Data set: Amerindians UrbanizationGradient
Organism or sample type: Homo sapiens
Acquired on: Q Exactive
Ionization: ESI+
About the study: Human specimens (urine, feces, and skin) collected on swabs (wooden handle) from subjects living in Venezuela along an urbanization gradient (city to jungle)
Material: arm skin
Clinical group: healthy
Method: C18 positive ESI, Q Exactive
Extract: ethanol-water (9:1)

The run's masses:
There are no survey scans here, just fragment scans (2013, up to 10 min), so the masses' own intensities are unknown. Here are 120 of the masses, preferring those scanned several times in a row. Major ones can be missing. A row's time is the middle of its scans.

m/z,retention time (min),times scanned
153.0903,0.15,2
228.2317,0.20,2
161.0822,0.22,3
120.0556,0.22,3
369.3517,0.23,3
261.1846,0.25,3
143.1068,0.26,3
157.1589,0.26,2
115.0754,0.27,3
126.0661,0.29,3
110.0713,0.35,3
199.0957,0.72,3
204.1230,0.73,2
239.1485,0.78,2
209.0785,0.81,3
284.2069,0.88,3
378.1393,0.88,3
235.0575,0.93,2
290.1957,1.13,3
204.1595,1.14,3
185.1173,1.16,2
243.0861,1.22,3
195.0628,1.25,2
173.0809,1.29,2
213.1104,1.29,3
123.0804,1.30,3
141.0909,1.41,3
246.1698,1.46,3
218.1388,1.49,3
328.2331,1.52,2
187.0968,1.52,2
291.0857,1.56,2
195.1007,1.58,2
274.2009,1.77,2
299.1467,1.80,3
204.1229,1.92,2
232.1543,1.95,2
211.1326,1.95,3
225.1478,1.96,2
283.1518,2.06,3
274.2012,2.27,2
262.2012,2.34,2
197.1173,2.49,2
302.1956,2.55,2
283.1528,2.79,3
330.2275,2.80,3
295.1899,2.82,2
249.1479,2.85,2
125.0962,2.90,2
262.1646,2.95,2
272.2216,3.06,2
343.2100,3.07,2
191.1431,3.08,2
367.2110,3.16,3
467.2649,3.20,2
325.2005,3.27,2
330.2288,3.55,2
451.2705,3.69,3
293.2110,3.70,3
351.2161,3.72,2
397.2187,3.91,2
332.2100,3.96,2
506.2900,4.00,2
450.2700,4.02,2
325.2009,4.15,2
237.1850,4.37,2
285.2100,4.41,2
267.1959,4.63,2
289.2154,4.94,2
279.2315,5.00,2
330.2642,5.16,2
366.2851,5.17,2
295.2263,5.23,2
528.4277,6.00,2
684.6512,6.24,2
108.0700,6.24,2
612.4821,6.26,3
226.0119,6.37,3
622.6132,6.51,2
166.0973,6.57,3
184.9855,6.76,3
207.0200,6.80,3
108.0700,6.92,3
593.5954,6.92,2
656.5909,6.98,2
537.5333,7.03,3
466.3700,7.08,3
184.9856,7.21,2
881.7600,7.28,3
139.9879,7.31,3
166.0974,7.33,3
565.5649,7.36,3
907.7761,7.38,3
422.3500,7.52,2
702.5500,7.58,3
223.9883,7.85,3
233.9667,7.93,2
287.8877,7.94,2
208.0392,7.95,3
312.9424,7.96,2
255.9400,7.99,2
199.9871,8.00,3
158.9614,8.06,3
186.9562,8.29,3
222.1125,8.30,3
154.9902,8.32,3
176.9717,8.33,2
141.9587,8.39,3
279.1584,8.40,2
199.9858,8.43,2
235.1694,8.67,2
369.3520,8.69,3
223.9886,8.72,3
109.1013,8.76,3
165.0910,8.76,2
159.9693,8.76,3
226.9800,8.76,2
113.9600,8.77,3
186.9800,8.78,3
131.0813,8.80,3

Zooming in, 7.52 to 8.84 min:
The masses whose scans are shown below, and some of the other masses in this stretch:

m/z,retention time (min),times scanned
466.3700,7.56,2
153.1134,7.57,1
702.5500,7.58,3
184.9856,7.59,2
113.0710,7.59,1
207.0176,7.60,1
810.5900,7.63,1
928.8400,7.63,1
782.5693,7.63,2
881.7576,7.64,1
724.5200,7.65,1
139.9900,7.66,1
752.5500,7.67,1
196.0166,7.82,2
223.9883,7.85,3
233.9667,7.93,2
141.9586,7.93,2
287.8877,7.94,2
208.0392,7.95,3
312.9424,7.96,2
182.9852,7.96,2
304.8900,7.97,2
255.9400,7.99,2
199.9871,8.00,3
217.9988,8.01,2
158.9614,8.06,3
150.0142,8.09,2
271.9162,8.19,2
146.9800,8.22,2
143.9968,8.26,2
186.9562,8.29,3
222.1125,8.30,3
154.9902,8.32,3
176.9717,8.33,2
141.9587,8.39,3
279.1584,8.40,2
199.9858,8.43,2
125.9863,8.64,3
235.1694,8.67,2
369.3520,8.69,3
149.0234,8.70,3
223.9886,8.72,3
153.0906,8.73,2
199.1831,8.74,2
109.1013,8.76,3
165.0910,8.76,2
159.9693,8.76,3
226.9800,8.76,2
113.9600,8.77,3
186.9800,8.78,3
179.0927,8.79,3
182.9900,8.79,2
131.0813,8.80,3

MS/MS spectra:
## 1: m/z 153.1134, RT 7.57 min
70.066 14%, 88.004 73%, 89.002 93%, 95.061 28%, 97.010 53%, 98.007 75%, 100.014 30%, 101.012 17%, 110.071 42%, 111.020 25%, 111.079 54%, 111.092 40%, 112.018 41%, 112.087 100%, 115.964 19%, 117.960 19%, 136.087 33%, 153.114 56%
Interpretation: Best ion formula, uncertain: C7H13N4+.

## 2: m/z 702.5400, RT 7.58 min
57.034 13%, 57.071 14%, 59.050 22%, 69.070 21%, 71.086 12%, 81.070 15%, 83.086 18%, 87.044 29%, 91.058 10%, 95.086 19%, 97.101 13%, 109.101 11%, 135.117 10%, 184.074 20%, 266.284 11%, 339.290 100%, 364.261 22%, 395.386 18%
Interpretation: Best ion formula, uncertain: C39H77NO7P+. A better scan would help confirm this. (p = 0.72).
Peaks:
  m/z 57.034 C3H5O+
  m/z 57.071 C4H9+
  m/z 59.050 C3H7O+
  m/z 69.070 C5H9+
  m/z 71.086 C5H11+
  m/z 81.070 C6H9+
  m/z 83.086 C6H11+
  m/z 87.044 C4H7O2+
  m/z 95.086 C7H11+
  m/z 97.101 C7H13+
  m/z 109.101 C8H13+
  m/z 135.117 C10H15+
  m/z 184.074 C5H15NO4P+
  m/z 266.284 C18H36N+
  m/z 339.290 C21H39O3+
  m/z 364.261 C18H39NO4P+

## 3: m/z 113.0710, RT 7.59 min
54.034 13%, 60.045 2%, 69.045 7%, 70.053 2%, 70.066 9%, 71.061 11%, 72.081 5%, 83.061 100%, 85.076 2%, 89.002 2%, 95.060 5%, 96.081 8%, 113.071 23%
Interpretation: Ion C5H9N2O+, likely [M+H]+ of C5H8N2O; structure open. (p = 0.77).
Peaks:
  m/z 54.034 C3H4N+ loss of C2H5NO
  m/z 69.045 C3H5N2+ loss of C2H4O
  m/z 70.066 C4H8N+ loss of HNCO
  m/z 71.061 C3H7N2+ loss of C2H2O
  m/z 83.061 C4H7N2+ loss of CH2O
  m/z 95.060 C5H7N2+ loss of H2O
  m/z 113.071 precursor

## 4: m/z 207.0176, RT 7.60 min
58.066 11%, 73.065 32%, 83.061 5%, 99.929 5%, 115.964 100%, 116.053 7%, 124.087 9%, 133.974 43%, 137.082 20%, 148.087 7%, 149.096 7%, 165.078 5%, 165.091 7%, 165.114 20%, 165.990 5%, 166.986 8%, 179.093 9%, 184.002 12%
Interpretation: Likely inorganic or metal-containing ion. A better scan would help confirm this. (p = 0.78)

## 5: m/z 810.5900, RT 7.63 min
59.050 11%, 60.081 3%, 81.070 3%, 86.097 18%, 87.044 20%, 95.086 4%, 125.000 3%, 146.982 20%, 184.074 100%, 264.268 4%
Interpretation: Low-mass fragments fit 87.044 C4H7O2+, 86.097 C5H12N+, 59.050 C3H7O+. Formula: undetermined. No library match.

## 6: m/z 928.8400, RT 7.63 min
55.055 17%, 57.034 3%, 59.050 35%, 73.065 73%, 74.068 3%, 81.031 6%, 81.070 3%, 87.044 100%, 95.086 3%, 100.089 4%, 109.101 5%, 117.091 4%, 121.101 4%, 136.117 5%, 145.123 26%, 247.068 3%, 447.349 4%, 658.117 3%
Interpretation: Low-mass fragments fit 145.123 C8H17O2+, 87.044 C4H7O2+, 73.065 C4H9O+, 59.050 C3H7O+, 55.055 C4H7+. Formula: undetermined. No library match.

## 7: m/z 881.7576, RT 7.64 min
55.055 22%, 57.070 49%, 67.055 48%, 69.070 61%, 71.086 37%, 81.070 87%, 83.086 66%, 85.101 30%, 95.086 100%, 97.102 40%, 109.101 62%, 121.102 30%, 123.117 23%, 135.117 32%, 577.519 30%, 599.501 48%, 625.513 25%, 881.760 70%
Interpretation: Ion C55H102NaO6+, likely [M+Na]+ of C55H102O6; structure open. (p = 0.89). Class: Glycerolipids.
Peaks:
  m/z 55.055 C4H7+
  m/z 57.070 C4H9+
  m/z 67.055 C5H7+
  m/z 69.070 C5H9+
  m/z 71.086 C5H11+
  m/z 81.070 C6H9+
  m/z 83.086 C6H11+
  m/z 85.101 C6H13+
  m/z 95.086 C7H11+
  m/z 97.102 C7H13+
  m/z 109.101 C8H13+
  m/z 123.117 C9H15+
  m/z 135.117 C10H15+
  m/z 881.760 precursor

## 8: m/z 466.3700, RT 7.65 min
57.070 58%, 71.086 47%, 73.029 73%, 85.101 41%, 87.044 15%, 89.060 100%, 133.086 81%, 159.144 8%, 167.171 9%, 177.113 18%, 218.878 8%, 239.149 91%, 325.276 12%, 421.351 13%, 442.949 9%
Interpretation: Low-mass fragments fit 89.060 C4H9O2+, 87.044 C4H7O2+, 85.101 C6H13+, 73.029 C3H5O2+, 71.086 C5H11+, 57.070 C4H9+. Formula: undetermined. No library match.

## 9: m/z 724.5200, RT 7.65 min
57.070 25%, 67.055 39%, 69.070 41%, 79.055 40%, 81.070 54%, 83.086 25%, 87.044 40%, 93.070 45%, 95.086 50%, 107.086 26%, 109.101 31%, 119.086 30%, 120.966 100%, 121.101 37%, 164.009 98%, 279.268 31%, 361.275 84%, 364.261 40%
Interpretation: Best ion formula, uncertain: C39H74NNaO7P+. What was isolated is the M+2 isotope of that ion. (p = 0.60)

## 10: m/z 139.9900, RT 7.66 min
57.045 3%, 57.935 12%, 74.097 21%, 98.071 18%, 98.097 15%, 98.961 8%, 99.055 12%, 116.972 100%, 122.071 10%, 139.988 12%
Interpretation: Likely inorganic or metal-containing ion. A better scan would help confirm this. (p = 0.78)

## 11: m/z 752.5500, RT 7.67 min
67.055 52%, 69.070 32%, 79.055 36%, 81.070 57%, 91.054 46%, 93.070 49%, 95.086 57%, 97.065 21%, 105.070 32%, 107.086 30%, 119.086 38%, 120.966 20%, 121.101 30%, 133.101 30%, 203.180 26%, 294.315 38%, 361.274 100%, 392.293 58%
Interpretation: Low-mass fragments fit 119.086 C9H11+, 107.086 C8H11+, 105.070 C8H9+, 97.065 C6H9O+, 95.086 C7H11+, 93.070 C7H9+, 91.054 C7H7+, 81.070 C6H9+, 79.055 C6H7+, 69.070 C5H9+, 67.055 C5H7+. Ranked ion formulas (unconfirmed): C39H78NO12+, score 0.10. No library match.

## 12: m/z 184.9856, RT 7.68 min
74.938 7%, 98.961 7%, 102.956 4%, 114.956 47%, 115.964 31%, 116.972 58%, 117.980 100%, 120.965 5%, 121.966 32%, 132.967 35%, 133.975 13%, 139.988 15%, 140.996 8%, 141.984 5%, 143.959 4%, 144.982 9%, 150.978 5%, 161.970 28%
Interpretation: Likely inorganic or metal-containing ion. (p = 0.80)

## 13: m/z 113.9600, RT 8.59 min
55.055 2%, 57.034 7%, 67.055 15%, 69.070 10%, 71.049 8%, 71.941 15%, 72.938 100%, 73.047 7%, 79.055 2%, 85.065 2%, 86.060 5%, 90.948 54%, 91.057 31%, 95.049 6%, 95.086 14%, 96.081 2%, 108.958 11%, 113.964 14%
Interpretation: Likely inorganic or metal-containing ion. A better scan would help confirm this. (p = 0.78)

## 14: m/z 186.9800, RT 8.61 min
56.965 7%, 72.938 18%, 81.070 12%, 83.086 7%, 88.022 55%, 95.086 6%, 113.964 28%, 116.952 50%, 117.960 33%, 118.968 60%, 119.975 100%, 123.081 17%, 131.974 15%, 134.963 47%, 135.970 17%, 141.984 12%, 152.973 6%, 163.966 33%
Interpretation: Likely inorganic or metal-containing ion. (p = 0.80)

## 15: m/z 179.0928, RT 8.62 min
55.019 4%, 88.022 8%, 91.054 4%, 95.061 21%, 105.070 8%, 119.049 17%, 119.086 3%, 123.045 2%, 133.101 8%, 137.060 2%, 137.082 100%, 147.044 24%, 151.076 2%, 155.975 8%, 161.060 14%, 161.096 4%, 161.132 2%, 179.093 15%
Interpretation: Ion C8H11N4O+, likely [M+H]+ of C8H10N4O; structure open. A better scan would help confirm this. (p = 0.85).
Peaks:
  m/z 95.061 C5H7N2+ loss of C3H4N2O
  m/z 137.082 C6H9N4+ loss of C2H2O
  m/z 179.093 precursor

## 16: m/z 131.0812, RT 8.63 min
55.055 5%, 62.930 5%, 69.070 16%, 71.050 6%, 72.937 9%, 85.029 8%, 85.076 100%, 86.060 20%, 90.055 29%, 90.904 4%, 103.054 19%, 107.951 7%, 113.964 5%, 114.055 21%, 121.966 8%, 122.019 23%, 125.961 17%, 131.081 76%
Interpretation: Ion C5H11N2O2+, likely [M+H]+ of C5H10N2O2; structure open. (p = 0.87).
Peaks:
  m/z 55.055 C4H7+ loss of CH4N2O2
  m/z 71.050 C4H7O+ loss of CH4N2O
  m/z 85.029 C4H5O2+ loss of CH6N2
  m/z 85.076 C4H9N2+ loss of CH2O2
  m/z 86.060 C4H8NO+ loss of CH3NO
  m/z 90.055 C3H8NO2+ loss of C2H3N
  m/z 114.055 C5H8NO2+ loss of NH3
  m/z 131.081 precursor
Chance of each structure for C5H10N2O2 [M+H]+:
  0.31 2-(1-aminoethylideneamino)propanoic acid, CC(N)=NC(C)C(=O)O
  0.03 2-[ethanimidoyl(methyl)amino]acetic acid, CC(=N)N(C)CC(=O)O
  0.66 something else

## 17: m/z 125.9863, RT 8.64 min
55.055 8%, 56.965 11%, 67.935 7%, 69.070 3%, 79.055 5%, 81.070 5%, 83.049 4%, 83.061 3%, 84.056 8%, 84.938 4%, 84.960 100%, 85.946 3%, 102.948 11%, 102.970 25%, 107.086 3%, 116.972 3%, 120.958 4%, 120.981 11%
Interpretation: Likely inorganic or metal-containing ion. (p = 0.80)

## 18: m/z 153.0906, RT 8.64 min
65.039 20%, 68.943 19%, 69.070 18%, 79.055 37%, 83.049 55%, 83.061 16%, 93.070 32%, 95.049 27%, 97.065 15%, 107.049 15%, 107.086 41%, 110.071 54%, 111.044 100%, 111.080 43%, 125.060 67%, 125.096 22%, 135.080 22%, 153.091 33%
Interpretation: Best ion formula, uncertain: C9H13O2+. (p = 0.78).
Peaks:
  m/z 65.039 C5H5+ loss of C4H8O2
  m/z 69.070 C5H9+ loss of C4H4O2
  m/z 79.055 C6H7+ loss of C3H6O2
  m/z 83.049 C5H7O+ loss of C4H6O
  m/z 93.070 C7H9+ loss of C2H4O2
  m/z 95.049 C6H7O+ loss of C3H6O
  m/z 97.065 C6H9O+ loss of C3H4O
  m/z 107.049 C7H7O+ loss of C2H6O
  m/z 107.086 C8H11+ loss of CH2O2
  m/z 111.044 C6H7O2+ loss of C3H6
  m/z 111.080 C7H11O+ loss of C2H2O
  m/z 125.060 C7H9O2+ loss of C2H4
  m/z 135.080 C9H11O+ loss of H2O
  m/z 153.091 precursor

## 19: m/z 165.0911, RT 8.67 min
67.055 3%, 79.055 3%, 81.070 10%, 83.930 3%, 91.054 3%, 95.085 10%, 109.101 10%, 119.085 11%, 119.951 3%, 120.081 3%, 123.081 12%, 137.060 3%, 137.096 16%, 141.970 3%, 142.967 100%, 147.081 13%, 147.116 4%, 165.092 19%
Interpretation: The ion is C10H13O2+.

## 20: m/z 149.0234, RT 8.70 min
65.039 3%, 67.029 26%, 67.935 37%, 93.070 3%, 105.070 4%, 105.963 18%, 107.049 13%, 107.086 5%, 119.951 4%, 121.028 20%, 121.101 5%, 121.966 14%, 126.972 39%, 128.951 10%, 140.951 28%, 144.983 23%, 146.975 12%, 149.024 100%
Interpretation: The ion is C8H5O3+. A better scan would help confirm this. Some main peaks are unassigned, so the spectrum may be mixed.

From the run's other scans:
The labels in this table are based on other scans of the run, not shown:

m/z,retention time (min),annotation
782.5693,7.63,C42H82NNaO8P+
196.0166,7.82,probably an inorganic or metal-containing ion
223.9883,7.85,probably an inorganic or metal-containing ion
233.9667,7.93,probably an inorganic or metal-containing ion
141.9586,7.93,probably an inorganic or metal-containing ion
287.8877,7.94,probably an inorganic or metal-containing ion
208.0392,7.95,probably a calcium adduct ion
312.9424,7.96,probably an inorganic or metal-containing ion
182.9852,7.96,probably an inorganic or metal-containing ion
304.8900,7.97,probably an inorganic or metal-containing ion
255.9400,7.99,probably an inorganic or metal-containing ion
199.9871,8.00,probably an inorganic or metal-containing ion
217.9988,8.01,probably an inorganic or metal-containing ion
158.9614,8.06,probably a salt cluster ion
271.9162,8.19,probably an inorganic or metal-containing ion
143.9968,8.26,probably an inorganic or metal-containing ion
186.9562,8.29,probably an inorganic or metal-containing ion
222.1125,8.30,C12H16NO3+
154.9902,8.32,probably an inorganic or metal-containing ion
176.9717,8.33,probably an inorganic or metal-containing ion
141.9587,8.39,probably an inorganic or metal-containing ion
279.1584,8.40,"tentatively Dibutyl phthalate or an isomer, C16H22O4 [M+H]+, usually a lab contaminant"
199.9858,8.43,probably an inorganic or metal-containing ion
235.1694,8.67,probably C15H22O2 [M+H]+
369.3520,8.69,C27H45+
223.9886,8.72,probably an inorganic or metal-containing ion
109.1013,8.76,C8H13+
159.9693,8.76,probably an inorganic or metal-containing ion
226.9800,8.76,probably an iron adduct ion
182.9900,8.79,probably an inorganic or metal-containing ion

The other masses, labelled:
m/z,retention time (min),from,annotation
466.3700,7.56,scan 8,no label
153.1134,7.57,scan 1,tentatively C7H13N4+
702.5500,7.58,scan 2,tentatively C39H77NO7P+
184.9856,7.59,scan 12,probably an inorganic or metal-containing ion
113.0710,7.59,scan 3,probably C5H8N2O [M+H]+
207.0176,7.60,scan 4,probably an inorganic or metal-containing ion
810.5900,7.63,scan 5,no label
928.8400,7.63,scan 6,no label
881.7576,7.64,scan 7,probably C55H102O6 [M+Na]+
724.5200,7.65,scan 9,perhaps an isotope peak of C39H74NNaO7P+
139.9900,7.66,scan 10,probably an inorganic or metal-containing ion
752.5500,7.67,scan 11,no label
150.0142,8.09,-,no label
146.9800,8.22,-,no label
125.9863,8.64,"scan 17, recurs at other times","probably an inorganic or metal-containing ion (perhaps background, or a peak's tail)"
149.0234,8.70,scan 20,probably C8H5O3+ (the spectrum may be mixed)
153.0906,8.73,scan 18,tentatively C9H13O2+
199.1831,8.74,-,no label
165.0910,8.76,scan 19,probably C10H13O2+
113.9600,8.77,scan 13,probably an inorganic or metal-containing ion
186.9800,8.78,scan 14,probably an inorganic or metal-containing ion
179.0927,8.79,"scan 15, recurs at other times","probably C8H10N4O [M+H]+ (perhaps background, or a peak's tail)"
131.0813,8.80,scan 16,probably C5H10N2O2 [M+H]+